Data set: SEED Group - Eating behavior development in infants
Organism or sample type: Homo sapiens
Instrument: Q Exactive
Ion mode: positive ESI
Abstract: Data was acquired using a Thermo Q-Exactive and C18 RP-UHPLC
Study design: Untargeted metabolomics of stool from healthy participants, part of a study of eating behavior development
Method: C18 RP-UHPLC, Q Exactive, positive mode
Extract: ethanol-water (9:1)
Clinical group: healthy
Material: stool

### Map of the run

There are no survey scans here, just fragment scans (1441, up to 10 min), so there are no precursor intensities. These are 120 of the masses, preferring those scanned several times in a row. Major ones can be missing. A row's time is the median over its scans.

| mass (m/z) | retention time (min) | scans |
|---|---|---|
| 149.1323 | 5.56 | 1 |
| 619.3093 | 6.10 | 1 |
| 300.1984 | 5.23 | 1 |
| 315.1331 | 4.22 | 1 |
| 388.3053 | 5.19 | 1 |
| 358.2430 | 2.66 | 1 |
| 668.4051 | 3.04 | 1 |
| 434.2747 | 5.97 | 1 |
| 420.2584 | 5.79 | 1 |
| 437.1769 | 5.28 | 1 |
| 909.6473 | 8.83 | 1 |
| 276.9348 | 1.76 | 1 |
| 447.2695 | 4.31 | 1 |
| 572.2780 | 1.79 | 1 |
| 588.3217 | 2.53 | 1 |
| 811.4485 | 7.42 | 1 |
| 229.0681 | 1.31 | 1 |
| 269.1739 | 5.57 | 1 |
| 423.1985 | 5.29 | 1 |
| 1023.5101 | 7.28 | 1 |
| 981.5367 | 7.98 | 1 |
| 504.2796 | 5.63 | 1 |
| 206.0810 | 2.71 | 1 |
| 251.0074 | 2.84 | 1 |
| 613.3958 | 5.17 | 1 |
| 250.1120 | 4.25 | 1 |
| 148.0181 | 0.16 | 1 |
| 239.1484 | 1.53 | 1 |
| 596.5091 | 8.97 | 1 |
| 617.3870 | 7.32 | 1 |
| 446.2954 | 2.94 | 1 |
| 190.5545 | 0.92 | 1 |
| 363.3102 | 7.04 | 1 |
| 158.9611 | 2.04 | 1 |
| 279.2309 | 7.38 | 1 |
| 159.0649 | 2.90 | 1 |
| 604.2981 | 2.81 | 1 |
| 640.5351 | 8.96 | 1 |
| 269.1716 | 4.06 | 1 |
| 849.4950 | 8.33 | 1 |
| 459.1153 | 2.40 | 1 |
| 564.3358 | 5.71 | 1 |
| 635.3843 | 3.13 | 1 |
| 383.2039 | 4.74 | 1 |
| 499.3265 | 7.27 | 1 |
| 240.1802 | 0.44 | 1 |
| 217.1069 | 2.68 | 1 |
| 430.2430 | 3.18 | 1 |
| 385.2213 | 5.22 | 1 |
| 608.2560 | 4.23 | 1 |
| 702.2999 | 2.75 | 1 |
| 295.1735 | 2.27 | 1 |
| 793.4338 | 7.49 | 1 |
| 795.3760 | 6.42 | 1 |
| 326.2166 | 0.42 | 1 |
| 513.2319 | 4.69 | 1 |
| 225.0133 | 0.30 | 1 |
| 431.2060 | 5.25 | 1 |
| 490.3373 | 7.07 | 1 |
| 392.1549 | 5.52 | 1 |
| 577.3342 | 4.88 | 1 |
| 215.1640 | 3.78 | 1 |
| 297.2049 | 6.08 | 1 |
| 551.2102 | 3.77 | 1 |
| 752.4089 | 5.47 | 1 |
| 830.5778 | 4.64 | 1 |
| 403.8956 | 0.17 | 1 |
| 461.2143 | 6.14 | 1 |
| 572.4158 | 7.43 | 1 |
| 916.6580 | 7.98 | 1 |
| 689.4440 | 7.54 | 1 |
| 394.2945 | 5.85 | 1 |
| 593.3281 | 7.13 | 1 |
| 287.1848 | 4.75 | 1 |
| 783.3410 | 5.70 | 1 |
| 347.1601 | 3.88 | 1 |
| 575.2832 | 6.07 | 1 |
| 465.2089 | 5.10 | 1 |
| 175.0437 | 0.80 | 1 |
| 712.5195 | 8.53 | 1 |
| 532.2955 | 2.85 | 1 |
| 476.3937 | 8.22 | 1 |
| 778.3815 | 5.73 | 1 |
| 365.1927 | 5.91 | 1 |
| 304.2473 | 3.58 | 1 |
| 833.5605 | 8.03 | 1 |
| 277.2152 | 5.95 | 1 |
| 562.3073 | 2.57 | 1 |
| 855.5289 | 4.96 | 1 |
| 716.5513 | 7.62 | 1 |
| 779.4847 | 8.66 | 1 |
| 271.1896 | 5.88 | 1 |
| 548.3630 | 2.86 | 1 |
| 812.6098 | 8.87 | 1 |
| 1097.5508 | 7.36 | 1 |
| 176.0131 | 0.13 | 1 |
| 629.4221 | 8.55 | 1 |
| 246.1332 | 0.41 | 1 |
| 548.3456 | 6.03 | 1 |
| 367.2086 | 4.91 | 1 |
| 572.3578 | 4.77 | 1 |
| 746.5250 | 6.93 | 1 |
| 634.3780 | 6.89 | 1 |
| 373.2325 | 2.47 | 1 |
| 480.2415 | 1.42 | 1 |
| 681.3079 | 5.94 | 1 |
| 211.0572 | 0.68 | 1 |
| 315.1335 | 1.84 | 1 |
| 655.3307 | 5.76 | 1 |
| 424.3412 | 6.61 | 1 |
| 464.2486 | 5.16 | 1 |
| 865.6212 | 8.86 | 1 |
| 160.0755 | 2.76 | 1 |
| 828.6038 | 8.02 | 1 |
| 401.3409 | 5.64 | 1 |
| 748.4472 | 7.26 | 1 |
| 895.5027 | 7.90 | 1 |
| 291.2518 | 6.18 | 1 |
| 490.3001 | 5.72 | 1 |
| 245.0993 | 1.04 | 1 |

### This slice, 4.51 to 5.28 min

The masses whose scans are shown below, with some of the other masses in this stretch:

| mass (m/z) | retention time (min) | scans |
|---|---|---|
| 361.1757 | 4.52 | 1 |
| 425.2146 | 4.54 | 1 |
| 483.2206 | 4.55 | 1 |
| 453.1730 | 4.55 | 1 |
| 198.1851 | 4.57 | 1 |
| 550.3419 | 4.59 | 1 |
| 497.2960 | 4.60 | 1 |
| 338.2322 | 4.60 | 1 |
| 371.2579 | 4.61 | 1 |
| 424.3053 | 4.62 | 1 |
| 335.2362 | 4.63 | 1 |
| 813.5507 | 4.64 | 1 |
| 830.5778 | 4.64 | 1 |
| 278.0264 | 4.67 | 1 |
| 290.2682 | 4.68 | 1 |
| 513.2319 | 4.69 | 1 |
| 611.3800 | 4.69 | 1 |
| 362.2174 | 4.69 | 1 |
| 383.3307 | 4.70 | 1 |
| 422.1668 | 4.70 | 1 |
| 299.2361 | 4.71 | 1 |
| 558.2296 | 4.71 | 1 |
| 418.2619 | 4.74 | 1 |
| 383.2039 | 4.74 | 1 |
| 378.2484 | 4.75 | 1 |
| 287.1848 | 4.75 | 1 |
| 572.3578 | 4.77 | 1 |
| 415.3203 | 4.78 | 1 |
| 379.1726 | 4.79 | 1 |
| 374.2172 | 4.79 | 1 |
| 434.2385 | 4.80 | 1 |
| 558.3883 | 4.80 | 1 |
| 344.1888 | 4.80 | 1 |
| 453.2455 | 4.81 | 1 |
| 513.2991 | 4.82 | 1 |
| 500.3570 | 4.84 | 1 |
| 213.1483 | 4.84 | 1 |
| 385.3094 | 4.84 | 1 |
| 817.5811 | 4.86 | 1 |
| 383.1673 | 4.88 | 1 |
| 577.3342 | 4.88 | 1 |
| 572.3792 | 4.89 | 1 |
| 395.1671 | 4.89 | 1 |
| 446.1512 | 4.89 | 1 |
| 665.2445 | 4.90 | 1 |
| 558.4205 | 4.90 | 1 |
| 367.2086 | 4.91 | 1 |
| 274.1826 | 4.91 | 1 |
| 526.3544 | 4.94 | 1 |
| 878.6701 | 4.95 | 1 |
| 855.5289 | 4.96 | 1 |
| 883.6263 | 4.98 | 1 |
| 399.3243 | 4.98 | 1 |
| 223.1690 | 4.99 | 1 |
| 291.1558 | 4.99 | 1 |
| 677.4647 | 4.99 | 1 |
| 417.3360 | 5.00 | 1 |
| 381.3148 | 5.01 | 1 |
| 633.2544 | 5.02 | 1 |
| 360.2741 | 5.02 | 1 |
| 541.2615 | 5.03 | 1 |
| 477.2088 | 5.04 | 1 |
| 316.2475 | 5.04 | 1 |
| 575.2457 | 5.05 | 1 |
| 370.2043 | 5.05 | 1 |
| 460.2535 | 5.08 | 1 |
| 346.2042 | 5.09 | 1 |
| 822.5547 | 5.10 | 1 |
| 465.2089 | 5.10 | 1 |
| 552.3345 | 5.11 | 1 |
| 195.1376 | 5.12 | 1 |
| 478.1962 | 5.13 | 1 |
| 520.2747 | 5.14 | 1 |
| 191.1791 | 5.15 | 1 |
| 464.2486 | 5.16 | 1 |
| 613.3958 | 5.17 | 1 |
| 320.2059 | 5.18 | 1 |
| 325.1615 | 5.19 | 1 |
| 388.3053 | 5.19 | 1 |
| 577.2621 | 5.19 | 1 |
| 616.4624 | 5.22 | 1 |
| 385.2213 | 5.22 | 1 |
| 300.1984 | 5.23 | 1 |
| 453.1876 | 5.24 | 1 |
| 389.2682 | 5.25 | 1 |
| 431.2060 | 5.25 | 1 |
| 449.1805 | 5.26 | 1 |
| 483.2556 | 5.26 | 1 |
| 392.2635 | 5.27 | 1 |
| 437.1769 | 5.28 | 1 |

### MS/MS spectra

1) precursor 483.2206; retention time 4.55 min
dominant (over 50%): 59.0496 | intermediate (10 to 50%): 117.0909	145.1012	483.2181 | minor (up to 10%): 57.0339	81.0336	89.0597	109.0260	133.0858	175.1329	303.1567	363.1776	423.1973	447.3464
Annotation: Ion formula probably C22H36NaO10+. This scan alone may not settle the call.
Fragment ions:
- 483.2181 precursor
- 423.1973 C20H32NaO8+ (loss of C2H4O2)
- 363.1776 C18H28NaO6+ (loss of C4H8O4)
- 175.1329 C9H19O3+
- 145.1012 C11H13+
- 117.0909 C6H13O2+
- 109.0260 C4H6NaO2+
- 89.0597 C4H9O2+
- 81.0336 C5H5O+
- 59.0496 C3H7O+
- 57.0339 C3H5O+

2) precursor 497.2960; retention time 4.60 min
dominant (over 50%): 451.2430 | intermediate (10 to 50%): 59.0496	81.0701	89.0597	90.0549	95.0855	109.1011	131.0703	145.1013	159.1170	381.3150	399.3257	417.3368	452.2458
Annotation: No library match. Formula: undetermined. Fragments with one fitting formula: 159.1170 C12H15+, 145.1013 C11H13+, 131.0703 C6H11O3+, 109.1011 C8H13+, 95.0855 C7H11+, 90.0549 C3H8NO2+, 89.0597 C4H9O2+, 81.0701 C6H9+, 59.0496 C3H7O+.

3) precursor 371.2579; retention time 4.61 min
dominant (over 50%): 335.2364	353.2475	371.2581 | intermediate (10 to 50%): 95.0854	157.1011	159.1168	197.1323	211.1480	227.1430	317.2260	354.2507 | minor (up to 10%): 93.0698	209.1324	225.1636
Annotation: Ion formula C24H35O3+; adduct and structure open.
Fragment ions:
- 371.2581 precursor
- 353.2475 C24H33O2+ (loss of H2O)
- 335.2364 C24H31O+ (loss of 2 H2O)
- 317.2260 C24H29+ (loss of 3 H2O)
- 227.1430 C16H19O+ (loss of C8H16O2)
- 225.1636 C17H21+ (loss of C7H14O3)
- 211.1480 C16H19+ (loss of C8H16O3)
- 209.1324 C16H17+ (loss of C8H18O3)
- 197.1323 C15H17+ (loss of C9H18O3)
- 159.1168 C12H15+
- 157.1011 C12H13+
- 95.0854 C7H11+
- 93.0698 C7H9+

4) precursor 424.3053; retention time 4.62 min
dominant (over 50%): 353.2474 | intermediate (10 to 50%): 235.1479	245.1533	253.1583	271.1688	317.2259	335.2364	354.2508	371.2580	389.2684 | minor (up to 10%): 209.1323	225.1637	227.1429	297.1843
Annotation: [M+NH4]+ of C24H38O5; best candidate, uncertain: 7-Ketodeoxycholic acid, CC(CCC(=O)O)C1CCC2C3C(=O)CC4CC(O)CCC4(C)C3CC(O)C12C.
Candidates for C24H38O5 [M+NH4]+, with the chance of each:
- 7-Ketodeoxycholic acid, CC(CCC(=O)O)C1CCC2C3C(=O)CC4CC(O)CCC4(C)C3CC(O)C12C (0.67)
- something else (0.33)
Fragment ions:
- 389.2684 C24H37O4+ (loss of H2O + NH3)
- 371.2580 C24H35O3+ (loss of 2 H2O + NH3)
- 353.2474 C24H33O2+
- 335.2364 C24H31O+
- 227.1429 C16H19O+
- 225.1637 C17H21+
- 209.1323 C16H17+

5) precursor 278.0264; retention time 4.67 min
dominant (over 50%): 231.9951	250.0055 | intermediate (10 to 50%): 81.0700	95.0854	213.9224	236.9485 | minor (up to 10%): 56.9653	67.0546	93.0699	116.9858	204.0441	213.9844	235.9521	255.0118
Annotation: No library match. Formula: undetermined. Fragments with one fitting formula: 67.0546 C5H7+.

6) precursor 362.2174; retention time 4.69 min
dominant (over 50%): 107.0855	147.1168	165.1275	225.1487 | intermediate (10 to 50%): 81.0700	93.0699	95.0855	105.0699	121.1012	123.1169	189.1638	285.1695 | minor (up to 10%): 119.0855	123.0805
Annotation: Ion C17H32NO7+, likely [M+NH4]+ of C17H28O7; structure open.
Fragment ions:
- 285.1695 C15H25O5+ (loss of C2H7NO2)
- 225.1487 C13H21O3+ (loss of C4H11NO4)
- 189.1638 C14H21+
- 165.1275 C11H17O+ (loss of C6H15NO6)
- 147.1168 C11H15+
- 123.1169 C9H15+
- 123.0805 C8H11O+
- 121.1012 C9H13+
- 119.0855 C9H11+
- 107.0855 C8H11+
- 105.0699 C8H9+
- 95.0855 C7H11+
- 93.0699 C7H9+
- 81.0700 C6H9+

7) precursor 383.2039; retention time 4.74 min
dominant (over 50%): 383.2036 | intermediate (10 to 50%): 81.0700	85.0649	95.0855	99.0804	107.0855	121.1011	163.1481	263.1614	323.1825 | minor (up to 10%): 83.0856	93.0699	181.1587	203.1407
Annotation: Ion C18H32NaO7+, likely [M+Na]+ of C18H32O7; structure open.
Fragment ions:
- 383.2036 precursor
- 323.1825 C16H28NaO5+ (loss of C2H4O2)
- 263.1614 C14H24NaO3+ (loss of C4H8O4)
- 203.1407 C12H20NaO+ (loss of C6H12O6)
- 181.1587 C12H21O+
- 163.1481 C12H19+
- 121.1011 C9H13+
- 107.0855 C8H11+
- 99.0804 C6H11O+
- 95.0855 C7H11+
- 93.0699 C7H9+
- 85.0649 C5H9O+
- 83.0856 C6H11+
- 81.0700 C6H9+

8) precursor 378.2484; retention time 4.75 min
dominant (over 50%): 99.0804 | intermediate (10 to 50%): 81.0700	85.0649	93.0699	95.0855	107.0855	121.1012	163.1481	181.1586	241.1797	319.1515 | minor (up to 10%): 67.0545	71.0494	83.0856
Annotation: Appears at about the same time as scan 7, and the two masses fit one molecule, C18H32O7, as [M+Na]+ there and [M+NH4]+ here. That would make the ion C18H36NO7+.
Fragment ions:
- 241.1797 C14H25O3+ (loss of C4H11NO4)
- 181.1586 C12H21O+ (loss of C6H15NO6)
- 163.1481 C12H19+
- 121.1012 C9H13+
- 107.0855 C8H11+
- 99.0804 C6H11O+
- 95.0855 C7H11+
- 93.0699 C7H9+
- 85.0649 C5H9O+
- 83.0856 C6H11+
- 81.0700 C6H9+
- 71.0494 C4H7O+
- 67.0545 C5H7+

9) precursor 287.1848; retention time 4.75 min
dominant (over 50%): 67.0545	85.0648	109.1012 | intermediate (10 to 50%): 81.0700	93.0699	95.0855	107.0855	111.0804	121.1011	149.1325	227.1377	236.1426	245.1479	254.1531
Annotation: Ion C15H27O5+, likely [M+H]+ of C15H26O5; structure open.
Fragment ions:
- 149.1325 C11H17+ (loss of C4H10O5)
- 121.1011 C9H13+ (loss of C6H14O5)
- 111.0804 C7H11O+ (loss of C8H16O4)
- 109.1012 C8H13+ (loss of C7H14O5)
- 107.0855 C8H11+ (loss of C7H16O5)
- 95.0855 C7H11+ (loss of C8H16O5)
- 93.0699 C7H9+ (loss of C8H18O5)
- 85.0648 C5H9O+
- 81.0700 C6H9+
- 67.0545 C5H7+

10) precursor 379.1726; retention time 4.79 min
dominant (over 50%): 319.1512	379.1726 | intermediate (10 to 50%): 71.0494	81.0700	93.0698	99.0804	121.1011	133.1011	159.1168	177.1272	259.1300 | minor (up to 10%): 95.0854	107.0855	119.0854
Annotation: Ion C18H28NaO7+, likely [M+Na]+ of C18H28O7; structure open.
Fragment ions:
- 379.1726 precursor
- 319.1512 C16H24NaO5+ (loss of C2H4O2)
- 259.1300 C14H20NaO3+ (loss of C4H8O4)
- 177.1272 C12H17O+
- 159.1168 C12H15+
- 121.1011 C9H13+
- 119.0854 C9H11+
- 107.0855 C8H11+
- 99.0804 C6H11O+
- 95.0854 C7H11+
- 93.0698 C7H9+
- 81.0700 C6H9+
- 71.0494 C4H7O+

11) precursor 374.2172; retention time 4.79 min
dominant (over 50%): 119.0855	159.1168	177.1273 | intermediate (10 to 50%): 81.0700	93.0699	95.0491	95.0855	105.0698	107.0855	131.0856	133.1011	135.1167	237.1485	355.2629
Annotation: Comes out with scan 10, and the two masses fit one molecule, C18H28O7, as [M+Na]+ there and [M+NH4]+ here. The ion is then C18H32NO7+.
Fragment ions:
- 237.1485 C14H21O3+ (loss of C4H11NO4)
- 177.1273 C12H17O+ (loss of C6H15NO6)
- 159.1168 C12H15+
- 135.1167 C10H15+
- 131.0856 C10H11+
- 119.0855 C9H11+
- 107.0855 C8H11+
- 105.0698 C8H9+
- 95.0855 C7H11+
- 95.0491 C6H7O+
- 93.0699 C7H9+
- 81.0700 C6H9+

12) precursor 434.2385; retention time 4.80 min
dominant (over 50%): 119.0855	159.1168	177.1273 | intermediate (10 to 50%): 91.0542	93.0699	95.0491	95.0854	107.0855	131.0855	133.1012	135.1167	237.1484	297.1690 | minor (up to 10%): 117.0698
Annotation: Ion C20H36NO9+, likely [M+NH4]+ of C20H32O9; structure open. Class: Carboxylic acids and derivatives.
Fragment ions:
- 297.1690 C16H25O5+ (loss of C4H11NO4)
- 237.1484 C14H21O3+ (loss of C6H15NO6)
- 177.1273 C12H17O+
- 159.1168 C12H15+
- 135.1167 C10H15+
- 131.0855 C10H11+
- 119.0855 C9H11+
- 117.0698 C9H9+
- 107.0855 C8H11+
- 95.0854 C7H11+
- 95.0491 C6H7O+
- 93.0699 C7H9+
- 91.0542 C7H7+

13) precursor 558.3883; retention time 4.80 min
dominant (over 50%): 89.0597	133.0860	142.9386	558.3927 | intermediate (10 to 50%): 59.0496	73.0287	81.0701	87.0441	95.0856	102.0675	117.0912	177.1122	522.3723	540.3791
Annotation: Ion formula probably C32H52N3O5+. This scan alone may not settle the call.
Fragment ions:
- 558.3927 precursor
- 540.3791 C32H50N3O4+ (loss of H2O)
- 117.0912 C6H13O2+
- 95.0856 C7H11+
- 87.0441 C4H7O2+
- 81.0701 C6H9+
- 73.0287 C3H5O2+
- 59.0496 C3H7O+

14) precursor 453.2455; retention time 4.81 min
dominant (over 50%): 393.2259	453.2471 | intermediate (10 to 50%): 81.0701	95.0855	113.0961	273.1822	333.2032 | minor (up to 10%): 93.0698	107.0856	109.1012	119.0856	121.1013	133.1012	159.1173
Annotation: Ion C22H38NaO8+, likely [M+Na]+ of C22H38O8; structure open.
Fragment ions:
- 453.2471 precursor
- 333.2032 C18H30NaO4+ (loss of C4H8O4)
- 273.1822 C16H26NaO2+ (loss of C6H12O6)
- 159.1173 C12H15+
- 121.1013 C9H13+
- 119.0856 C9H11+
- 113.0961 C7H13O+
- 109.1012 C8H13+
- 107.0856 C8H11+
- 95.0855 C7H11+
- 93.0698 C7H9+
- 81.0701 C6H9+

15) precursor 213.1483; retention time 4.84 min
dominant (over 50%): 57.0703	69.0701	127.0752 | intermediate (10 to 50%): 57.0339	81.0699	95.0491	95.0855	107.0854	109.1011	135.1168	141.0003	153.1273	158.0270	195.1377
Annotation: Ion C12H21O3+, likely [M+H]+ of C12H20O3; structure open.
Fragment ions:
- 195.1377 C12H19O2+ (loss of H2O)
- 153.1273 C10H17O+ (loss of C2H4O2)
- 135.1168 C10H15+ (loss of C2H6O3)
- 127.0752 C7H11O2+ (loss of C5H10O)
- 109.1011 C8H13+ (loss of C4H8O3)
- 107.0854 C8H11+ (loss of C4H10O3)
- 95.0855 C7H11+ (loss of C5H10O3)
- 95.0491 C6H7O+ (loss of C6H14O2)
- 81.0699 C6H9+ (loss of C6H12O3)
- 69.0701 C5H9+ (loss of C7H12O3)
- 57.0703 C4H9+ (loss of C8H12O3)
- 57.0339 C3H5O+ (loss of C9H16O2)

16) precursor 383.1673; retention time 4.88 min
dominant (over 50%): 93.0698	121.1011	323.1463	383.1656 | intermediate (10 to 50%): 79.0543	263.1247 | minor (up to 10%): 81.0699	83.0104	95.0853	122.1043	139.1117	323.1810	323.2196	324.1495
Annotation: Ion C17H28NaO8+, likely [M+Na]+ of C17H28O8; structure open.
Candidates for C17H28O8 [M+Na]+, with the chance of each:
- 4,6,8-triacetyloxynonan-2-yl acetate, CC(=O)OC(C)CC(CC(CC(C)OC(C)=O)OC(C)=O)OC(C)=O (0.06)
- [(2R,3R,4R,5S)-3,4,5-triacetyloxynonan-2-yl] acetate, CCCCC(OC(C)=O)C(OC(C)=O)C(OC(C)=O)C(C)OC(C)=O (0.04)
- something else (0.90)
Fragment ions:
- 383.1656 precursor
- 323.1463 C15H24NaO6+ (loss of C2H4O2)
- 263.1247 C13H20NaO4+ (loss of C4H8O4)
- 139.1117 C9H15O+
- 121.1011 C9H13+
- 95.0853 C7H11+
- 93.0698 C7H9+
- 83.0104 C2H4NaO2+
- 81.0699 C6H9+
- 79.0543 C6H7+

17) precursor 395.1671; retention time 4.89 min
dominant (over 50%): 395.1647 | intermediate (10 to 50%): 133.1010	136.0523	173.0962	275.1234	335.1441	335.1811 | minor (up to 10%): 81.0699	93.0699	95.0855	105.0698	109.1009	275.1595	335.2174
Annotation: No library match. Formula: undetermined. Fragments with one fitting formula: 109.1009 C8H13+, 105.0698 C8H9+, 95.0855 C7H11+, 93.0699 C7H9+, 81.0699 C6H9+.

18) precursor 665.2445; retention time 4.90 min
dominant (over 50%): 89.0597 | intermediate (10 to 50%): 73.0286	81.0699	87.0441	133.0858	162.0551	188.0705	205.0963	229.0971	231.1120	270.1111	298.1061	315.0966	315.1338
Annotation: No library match. Formula: undetermined. Fragments with one fitting formula: 89.0597 C4H9O2+, 87.0441 C4H7O2+, 81.0699 C6H9+, 73.0286 C3H5O2+. Often a marker: 89.0597 (polyethylene glycol unit); isomers are possible.

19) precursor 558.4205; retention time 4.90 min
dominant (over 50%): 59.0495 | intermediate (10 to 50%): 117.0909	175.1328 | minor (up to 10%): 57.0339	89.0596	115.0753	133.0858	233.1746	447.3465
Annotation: PPG (9), CC(O)COC(C)COC(C)COC(C)COC(C)COC(C)COC(C)COC(C)COC(C)CO; C27H56O10, [M+NH4]+. No standard was run. Class: Organooxygen compounds.
Candidates for C27H56O10 [M+NH4]+, with the chance of each:
- PPG (9), CC(O)COC(C)COC(C)COC(C)COC(C)COC(C)COC(C)COC(C)COC(C)CO (0.97)
- something else (0.03)
Fragment ions:
- 233.1746 C12H25O4+
- 175.1328 C9H19O3+
- 117.0909 C6H13O2+
- 115.0753 C6H11O2+
- 89.0596 C4H9O2+ (*COC(C)CO)
- 59.0495 C3H7O+
- 57.0339 C3H5O+

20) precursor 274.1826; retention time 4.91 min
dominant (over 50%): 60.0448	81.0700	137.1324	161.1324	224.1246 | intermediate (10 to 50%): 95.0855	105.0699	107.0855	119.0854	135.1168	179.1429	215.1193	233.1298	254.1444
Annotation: Ion formula probably C14H28NO2S+. This scan alone may not settle the call.
Fragment ions:
- 179.1429 C12H19O+
- 161.1324 C12H17+
- 137.1324 C10H17+ (loss of C4H11NO2S)
- 135.1168 C10H15+
- 119.0854 C9H11+
- 107.0855 C8H11+
- 105.0699 C8H9+
- 95.0855 C7H11+ (loss of C7H17NO2S)
- 81.0700 C6H9+ (loss of C8H19NO2S)
- 60.0448 C2H6NO+

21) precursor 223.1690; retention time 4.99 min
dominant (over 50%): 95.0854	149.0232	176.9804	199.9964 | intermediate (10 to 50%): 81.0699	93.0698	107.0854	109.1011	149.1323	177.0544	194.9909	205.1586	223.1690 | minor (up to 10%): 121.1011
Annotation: Ion formula C14H23O2+; adduct and structure open. Much of the strong signal is not assigned to this ion.

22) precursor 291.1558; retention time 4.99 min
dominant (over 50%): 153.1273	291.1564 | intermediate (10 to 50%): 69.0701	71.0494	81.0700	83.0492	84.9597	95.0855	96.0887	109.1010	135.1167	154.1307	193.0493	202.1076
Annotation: Ion formula probably C15H24NaO4+. Another ion of the same compound would help confirm this.
Fragment ions:
- 291.1564 precursor
- 153.1273 C10H17O+ (loss of C5H7NaO3)
- 135.1167 C10H15+ (loss of C5H9NaO4)
- 109.1010 C8H13+ (loss of C7H11NaO4)
- 95.0855 C7H11+ (loss of C8H13NaO4)
- 83.0492 C5H7O+
- 81.0700 C6H9+
- 71.0494 C4H7O+
- 69.0701 C5H9+

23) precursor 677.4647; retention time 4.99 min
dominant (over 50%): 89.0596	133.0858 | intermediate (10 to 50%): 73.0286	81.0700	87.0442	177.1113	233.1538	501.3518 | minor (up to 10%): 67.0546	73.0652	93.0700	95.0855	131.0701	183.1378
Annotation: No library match. Formula: undetermined. Fragments with one fitting formula: 131.0701 C6H11O3+, 95.0855 C7H11+, 93.0700 C7H9+, 89.0596 C4H9O2+, 87.0442 C4H7O2+, 81.0700 C6H9+, 73.0652 C4H9O+, 73.0286 C3H5O2+, 67.0546 C5H7+. Often a marker: 89.0596 (polyethylene glycol unit); isomers are possible.

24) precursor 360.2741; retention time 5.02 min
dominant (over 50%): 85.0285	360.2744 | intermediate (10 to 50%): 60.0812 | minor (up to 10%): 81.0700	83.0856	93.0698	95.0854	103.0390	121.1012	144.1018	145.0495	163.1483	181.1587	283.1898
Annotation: [M+H]+ of CAR 12:0;O, C19H37NO5 (rule-based lipid annotation). The places of the oxygens and of any double bond are not determined.
Fragment ions:
- 360.2744 precursor
- 163.1483 C12H19+
- 145.0495 C6H9O4+
- 144.1018 C7H14NO2+
- 121.1012 C9H13+
- 103.0390 C4H7O3+
- 95.0854 C7H11+
- 85.0285 C4H5O2+
- 83.0856 C6H11+
- 81.0700 C6H9+
- 60.0812 C3H10N+

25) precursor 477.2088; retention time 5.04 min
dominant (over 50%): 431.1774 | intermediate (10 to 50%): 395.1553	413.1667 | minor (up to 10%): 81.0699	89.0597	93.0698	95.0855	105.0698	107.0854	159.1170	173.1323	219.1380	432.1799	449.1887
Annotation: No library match. Formula: undetermined. Fragments with one fitting formula: 159.1170 C12H15+, 95.0855 C7H11+, 89.0597 C4H9O2+, 81.0699 C6H9+.

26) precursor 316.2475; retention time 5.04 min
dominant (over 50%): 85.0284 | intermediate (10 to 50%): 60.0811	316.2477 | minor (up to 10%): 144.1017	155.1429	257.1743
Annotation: Lipid CAR 10:0 (C17H33NO4, [M+H]+), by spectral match. The spectrum gives chain length, not branching or attachment site.
Fragment ions:
- 316.2477 precursor
- 257.1743 C14H25O4+ (loss of C3H9N)
- 155.1429 C10H19O+ (loss of C7H15NO3)
- 144.1017 C7H14NO2+ (loss of C10H20O2)
- 85.0284 C4H5O2+
- 60.0811 C3H10N+

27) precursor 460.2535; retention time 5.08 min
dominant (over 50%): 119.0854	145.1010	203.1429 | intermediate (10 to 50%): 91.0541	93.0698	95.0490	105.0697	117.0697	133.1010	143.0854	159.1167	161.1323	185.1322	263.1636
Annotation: Ion C22H38NO9+, likely [M+NH4]+ of C22H34O9; structure open.
Fragment ions:
- 263.1636 C16H23O3+ (loss of C6H15NO6)
- 203.1429 C14H19O+
- 185.1322 C14H17+
- 161.1323 C12H17+
- 159.1167 C12H15+
- 145.1010 C11H13+
- 143.0854 C11H11+
- 119.0854 C9H11+
- 117.0697 C9H9+
- 105.0697 C8H9+
- 95.0490 C6H7O+
- 93.0698 C7H9+
- 91.0541 C7H7+

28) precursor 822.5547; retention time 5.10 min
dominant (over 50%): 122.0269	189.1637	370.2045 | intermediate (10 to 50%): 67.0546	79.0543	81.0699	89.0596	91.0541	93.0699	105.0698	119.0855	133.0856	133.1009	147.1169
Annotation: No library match. Formula: undetermined. Fragments with one fitting formula: 147.1169 C11H15+, 119.0855 C9H11+, 105.0698 C8H9+, 93.0699 C7H9+, 91.0541 C7H7+, 89.0596 C4H9O2+, 81.0699 C6H9+, 79.0543 C6H7+, 67.0546 C5H7+. Often a marker: 91.0541 (benzyl or tropylium), 89.0596 (polyethylene glycol unit); isomers are possible.

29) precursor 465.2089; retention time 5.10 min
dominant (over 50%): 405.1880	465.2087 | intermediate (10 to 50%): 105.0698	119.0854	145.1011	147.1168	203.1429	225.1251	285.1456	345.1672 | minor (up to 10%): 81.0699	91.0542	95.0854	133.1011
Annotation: Appears at about the same time as scan 27, and the two masses fit one molecule, C22H34O9, as [M+NH4]+ there and [M+Na]+ here. The ion is then C22H34NaO9+.
Fragment ions:
- 465.2087 precursor
- 405.1880 C20H30NaO7+ (loss of C2H4O2)
- 345.1672 C18H26NaO5+ (loss of C4H8O4)
- 285.1456 C16H22NaO3+ (loss of C6H12O6)
- 225.1251 C14H18NaO+
- 203.1429 C14H19O+
- 147.1168 C11H15+
- 145.1011 C11H13+
- 119.0854 C9H11+
- 105.0698 C8H9+
- 95.0854 C7H11+
- 91.0542 C7H7+
- 81.0699 C6H9+

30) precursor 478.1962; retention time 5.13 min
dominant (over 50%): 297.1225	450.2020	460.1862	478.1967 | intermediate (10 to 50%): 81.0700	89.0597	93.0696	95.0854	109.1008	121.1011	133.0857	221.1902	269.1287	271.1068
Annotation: Ion formula probably C26H28N3O6+. This scan alone may not settle the call.
Fragment ions:
- 478.1967 precursor
- 460.1862 C26H26N3O5+ (loss of H2O)
- 450.2020 C25H28N3O5+ (loss of CO)
- 297.1225 C17H17N2O3+ (loss of C9H11NO3)
- 271.1068 C15H15N2O3+
- 269.1287 C16H17N2O2+
- 121.1011 C9H13+
- 109.1008 C8H13+
- 95.0854 C7H11+
- 93.0696 C7H9+
- 81.0700 C6H9+

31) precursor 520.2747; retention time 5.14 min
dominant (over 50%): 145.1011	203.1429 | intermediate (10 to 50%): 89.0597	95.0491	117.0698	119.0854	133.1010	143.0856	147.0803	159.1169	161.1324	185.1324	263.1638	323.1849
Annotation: Ion C24H42NO11+, likely [M+NH4]+ of C24H38O11; structure open.
Fragment ions:
- 323.1849 C18H27O5+ (loss of C6H15NO6)
- 263.1638 C16H23O3+
- 203.1429 C14H19O+
- 185.1324 C14H17+
- 161.1324 C12H17+
- 159.1169 C12H15+
- 147.0803 C10H11O+
- 145.1011 C11H13+
- 143.0856 C11H11+
- 119.0854 C9H11+
- 117.0698 C9H9+
- 95.0491 C6H7O+
- 89.0597 C4H9O2+

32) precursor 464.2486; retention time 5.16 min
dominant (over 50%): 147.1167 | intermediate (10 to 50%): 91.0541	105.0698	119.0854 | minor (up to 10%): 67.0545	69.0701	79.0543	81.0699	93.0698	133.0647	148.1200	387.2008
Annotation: Ion C21H38NO10+, likely [M+NH4]+ of C21H34O10; structure open.
Fragment ions:
- 147.1167 C11H15+
- 119.0854 C9H11+
- 105.0698 C8H9+
- 91.0541 C7H7+
- 81.0699 C6H9+

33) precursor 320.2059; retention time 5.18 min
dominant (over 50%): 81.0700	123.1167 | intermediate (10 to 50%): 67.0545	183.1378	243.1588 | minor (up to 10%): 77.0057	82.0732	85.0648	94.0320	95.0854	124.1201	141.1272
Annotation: Ion C15H30NO6+, likely [M+NH4]+ of C15H26O6; structure open.
Candidates for C15H26O6 [M+NH4]+, with the chance of each:
- 2,2-bis(acetyloxymethyl)heptyl acetate, CCCCCC(COC(C)=O)(COC(C)=O)COC(C)=O (0.32)
- (6,7-diacetyloxy-5-ethylheptyl) acetate, CCC(CCCCOC(C)=O)C(COC(C)=O)OC(C)=O (0.04)
- CCCCCCC(OC(C)=O)C(COC(C)=O)OC(C)=O (in silico) (0.04)
- something else (0.60)
Fragment ions:
- 243.1588 C13H23O4+ (loss of C2H7NO2)
- 183.1378 C11H19O2+ (loss of C4H11NO4)
- 141.1272 C9H17O+ (loss of C6H13NO5)
- 123.1167 C9H15+ (loss of C6H15NO6)
- 95.0854 C7H11+
- 85.0648 C5H9O+
- 81.0700 C6H9+
- 67.0545 C5H7+

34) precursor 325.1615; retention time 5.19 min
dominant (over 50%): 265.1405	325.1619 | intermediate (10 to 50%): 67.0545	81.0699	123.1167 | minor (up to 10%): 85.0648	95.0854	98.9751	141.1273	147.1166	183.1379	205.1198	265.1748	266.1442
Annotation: Elutes with scan 33, and the two masses fit one molecule, C15H26O6, as [M+NH4]+ there and [M+Na]+ here. The ion is then C15H26NaO6+.
Candidates for C15H26O6 [M+Na]+, with the chance of each:
- (3,6-diacetyloxy-2,4-dimethylheptyl) acetate, CC(=O)OCC(C)C(OC(C)=O)C(C)CC(C)OC(C)=O (0.05)
- [(3R,4S,6R)-4,6-diacetyloxy-7-methyloctan-3-yl] acetate, CCC(OC(C)=O)C(CC(OC(C)=O)C(C)C)OC(C)=O (0.04)
- CCCCCC(OC(C)=O)C(CCOC(C)=O)OC(C)=O (in silico) (0.03)
- something else (0.88)
Fragment ions:
- 325.1619 precursor
- 265.1405 C13H22NaO4+ (loss of C2H4O2)
- 205.1198 C11H18NaO2+ (loss of C4H8O4)
- 183.1379 C11H19O2+ (loss of C4H7NaO4)
- 147.1166 C11H15+
- 141.1273 C9H17O+ (loss of C6H9NaO5)
- 123.1167 C9H15+
- 95.0854 C7H11+
- 85.0648 C5H9O+
- 81.0699 C6H9+
- 67.0545 C5H7+

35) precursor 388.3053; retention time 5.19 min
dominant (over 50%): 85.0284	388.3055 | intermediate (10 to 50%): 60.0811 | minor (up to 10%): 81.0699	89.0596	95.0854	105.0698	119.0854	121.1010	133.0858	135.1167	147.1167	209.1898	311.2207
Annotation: Level 3: CAR 14:0;O | C21H41NO5 | [M+H]+.
Fragment ions:
- 388.3055 precursor
- 311.2207 C18H31O4+
- 209.1898 C14H25O+ (loss of C7H17NO4)
- 147.1167 C11H15+
- 135.1167 C10H15+
- 121.1010 C9H13+
- 119.0854 C9H11+
- 105.0698 C8H9+
- 95.0854 C7H11+
- 85.0284 C4H5O2+
- 81.0699 C6H9+
- 60.0811 C3H10N+

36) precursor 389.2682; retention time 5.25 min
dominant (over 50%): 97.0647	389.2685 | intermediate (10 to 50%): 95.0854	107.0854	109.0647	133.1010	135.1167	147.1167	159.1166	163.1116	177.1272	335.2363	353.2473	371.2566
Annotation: Ion formula C24H37O4+; adduct and structure open.
Fragment ions:
- 389.2685 precursor
- 371.2566 C24H35O3+ (loss of H2O)
- 353.2473 C24H33O2+ (loss of 2 H2O)
- 335.2363 C24H31O+ (loss of 3 H2O)
- 177.1272 C12H17O+
- 163.1116 C11H15O+
- 159.1166 C12H15+
- 147.1167 C11H15+
- 135.1167 C10H15+
- 109.0647 C7H9O+
- 107.0854 C8H11+
- 97.0647 C6H9O+
- 95.0854 C7H11+

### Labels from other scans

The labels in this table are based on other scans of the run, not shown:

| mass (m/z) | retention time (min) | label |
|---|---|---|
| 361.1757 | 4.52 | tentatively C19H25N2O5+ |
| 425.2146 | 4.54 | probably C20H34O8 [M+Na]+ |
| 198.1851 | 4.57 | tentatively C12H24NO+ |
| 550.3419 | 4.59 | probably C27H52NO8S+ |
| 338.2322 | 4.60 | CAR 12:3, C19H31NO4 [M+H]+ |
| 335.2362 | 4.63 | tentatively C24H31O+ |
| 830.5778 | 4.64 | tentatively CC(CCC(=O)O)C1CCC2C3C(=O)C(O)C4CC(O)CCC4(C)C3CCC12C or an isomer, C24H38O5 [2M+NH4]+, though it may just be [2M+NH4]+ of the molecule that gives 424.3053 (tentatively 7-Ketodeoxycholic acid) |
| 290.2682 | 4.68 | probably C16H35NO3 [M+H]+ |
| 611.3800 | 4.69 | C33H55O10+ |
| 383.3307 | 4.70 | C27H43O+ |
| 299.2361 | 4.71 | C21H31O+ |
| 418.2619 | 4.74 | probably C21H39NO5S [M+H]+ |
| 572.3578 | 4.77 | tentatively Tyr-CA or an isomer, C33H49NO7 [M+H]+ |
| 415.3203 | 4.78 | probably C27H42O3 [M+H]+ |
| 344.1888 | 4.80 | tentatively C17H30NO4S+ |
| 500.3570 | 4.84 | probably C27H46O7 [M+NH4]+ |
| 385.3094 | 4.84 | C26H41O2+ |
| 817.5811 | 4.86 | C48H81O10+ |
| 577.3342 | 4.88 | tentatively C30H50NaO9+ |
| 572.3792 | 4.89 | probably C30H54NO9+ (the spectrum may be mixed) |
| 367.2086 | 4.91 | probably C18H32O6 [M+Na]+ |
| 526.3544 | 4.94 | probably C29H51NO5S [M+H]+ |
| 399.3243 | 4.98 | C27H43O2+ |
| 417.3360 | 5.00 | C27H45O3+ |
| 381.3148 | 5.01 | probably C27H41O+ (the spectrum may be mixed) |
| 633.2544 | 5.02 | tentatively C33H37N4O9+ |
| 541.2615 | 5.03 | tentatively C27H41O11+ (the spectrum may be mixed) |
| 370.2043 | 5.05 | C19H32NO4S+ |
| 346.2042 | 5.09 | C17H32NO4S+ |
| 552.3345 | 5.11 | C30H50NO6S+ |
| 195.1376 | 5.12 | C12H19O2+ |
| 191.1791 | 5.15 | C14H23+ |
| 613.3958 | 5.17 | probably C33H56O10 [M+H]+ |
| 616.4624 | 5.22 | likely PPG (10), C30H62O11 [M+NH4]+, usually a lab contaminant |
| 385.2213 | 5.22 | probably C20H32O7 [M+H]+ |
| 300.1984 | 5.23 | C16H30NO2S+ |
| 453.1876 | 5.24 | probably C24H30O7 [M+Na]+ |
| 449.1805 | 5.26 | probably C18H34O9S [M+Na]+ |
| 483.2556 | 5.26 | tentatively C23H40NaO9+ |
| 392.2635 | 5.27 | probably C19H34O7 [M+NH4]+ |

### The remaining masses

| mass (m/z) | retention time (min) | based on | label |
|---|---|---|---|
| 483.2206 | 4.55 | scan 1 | tentatively C22H36NaO10+ |
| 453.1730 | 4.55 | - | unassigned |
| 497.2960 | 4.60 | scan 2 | unassigned |
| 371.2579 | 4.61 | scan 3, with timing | probably [M+H-2H2O]+ of the molecule that gives 424.3053 (tentatively 7-Ketodeoxycholic acid) |
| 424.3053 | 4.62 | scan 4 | tentatively 7-Ketodeoxycholic acid, C24H38O5 [M+NH4]+ |
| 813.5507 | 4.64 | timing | probably [2M+H]+ of the molecule that gives 424.3053 (tentatively 7-Ketodeoxycholic acid) |
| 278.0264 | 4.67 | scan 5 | unassigned |
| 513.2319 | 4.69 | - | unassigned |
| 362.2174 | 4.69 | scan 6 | probably C17H28O7 [M+NH4]+ |
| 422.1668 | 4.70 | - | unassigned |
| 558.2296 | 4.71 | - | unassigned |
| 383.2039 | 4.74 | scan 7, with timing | probably [M+Na]+ of the molecule that gives 378.2484 (C18H32O7) |
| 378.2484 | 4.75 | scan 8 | probably C18H32O7 [M+NH4]+ |
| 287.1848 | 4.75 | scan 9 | probably C15H26O5 [M+H]+ |
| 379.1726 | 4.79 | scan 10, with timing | probably [M+Na]+ of the molecule that gives 374.2172 (C18H28O7) |
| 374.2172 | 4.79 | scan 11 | probably C18H28O7 [M+NH4]+ |
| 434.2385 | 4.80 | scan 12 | probably C20H32O9 [M+NH4]+ |
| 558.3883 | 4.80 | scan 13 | tentatively C32H52N3O5+ |
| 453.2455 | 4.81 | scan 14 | probably C22H38O8 [M+Na]+ |
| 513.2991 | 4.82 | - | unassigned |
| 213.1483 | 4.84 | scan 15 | probably C12H20O3 [M+H]+ |
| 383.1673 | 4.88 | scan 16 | probably C17H28O8 [M+Na]+ |
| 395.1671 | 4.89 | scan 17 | unassigned |
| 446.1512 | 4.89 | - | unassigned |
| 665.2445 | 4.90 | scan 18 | unassigned |
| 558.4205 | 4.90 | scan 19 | PPG (9), C27H56O10 [M+NH4]+, usually a lab contaminant |
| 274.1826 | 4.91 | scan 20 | tentatively C14H28NO2S+ |
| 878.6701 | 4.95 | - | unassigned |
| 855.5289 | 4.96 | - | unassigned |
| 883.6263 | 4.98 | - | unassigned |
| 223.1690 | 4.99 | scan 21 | probably C14H23O2+ (the spectrum may be mixed) |
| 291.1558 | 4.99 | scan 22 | tentatively C15H24NaO4+ |
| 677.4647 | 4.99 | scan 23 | unassigned |
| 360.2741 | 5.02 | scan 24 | CAR 12:0;O, C19H37NO5 [M+H]+ |
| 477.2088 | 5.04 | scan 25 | unassigned |
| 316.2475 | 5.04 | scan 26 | putatively CAR 10:0, C17H33NO4 [M+H]+ |
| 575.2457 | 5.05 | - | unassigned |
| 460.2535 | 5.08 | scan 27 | probably C22H34O9 [M+NH4]+ |
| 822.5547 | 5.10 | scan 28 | unassigned |
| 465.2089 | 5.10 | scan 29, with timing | probably [M+Na]+ of the molecule that gives 460.2535 (C22H34O9) |
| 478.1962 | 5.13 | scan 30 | tentatively C26H28N3O6+ |
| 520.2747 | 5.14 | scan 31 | probably C24H38O11 [M+NH4]+ |
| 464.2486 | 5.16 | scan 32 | probably C21H34O10 [M+NH4]+ |
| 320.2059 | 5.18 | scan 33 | probably C15H26O6 [M+NH4]+ |
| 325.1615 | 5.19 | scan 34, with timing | probably [M+Na]+ of the molecule that gives 320.2059 (C15H26O6) |
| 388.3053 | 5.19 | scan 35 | CAR 14:0;O, C21H41NO5 [M+H]+ |
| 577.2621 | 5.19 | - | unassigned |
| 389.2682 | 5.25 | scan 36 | C24H37O4+ |
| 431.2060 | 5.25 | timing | probably [M+H]+ of the molecule that gives 453.1876 (C24H30O7) |
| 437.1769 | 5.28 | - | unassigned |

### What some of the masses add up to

- At 4.62 min, 3 masses probably come from one molecule, tentatively 7-Ketodeoxycholic acid (C24H38O5): 424.3053 [M+NH4]+, 371.2579 [M+H-2H2O]+ and 813.5507 [2M+H]+.
- At 4.75 min, 2 masses probably come from one molecule, C18H32O7: 378.2484 [M+NH4]+ and 383.2039 [M+Na]+.
- At 4.79 min, 2 masses probably come from one molecule, C18H28O7: 374.2172 [M+NH4]+ and 379.1726 [M+Na]+.
- At 5.08 min, 2 masses probably come from one molecule, C22H34O9: 460.2535 [M+NH4]+ and 465.2089 [M+Na]+.
- At 5.18 min, 2 masses probably come from one molecule, C15H26O6: 320.2059 [M+NH4]+ and 325.1615 [M+Na]+.
- At 5.24 min, 2 masses probably come from one molecule, C24H30O7: 453.1876 [M+Na]+ and 431.2060 [M+H]+.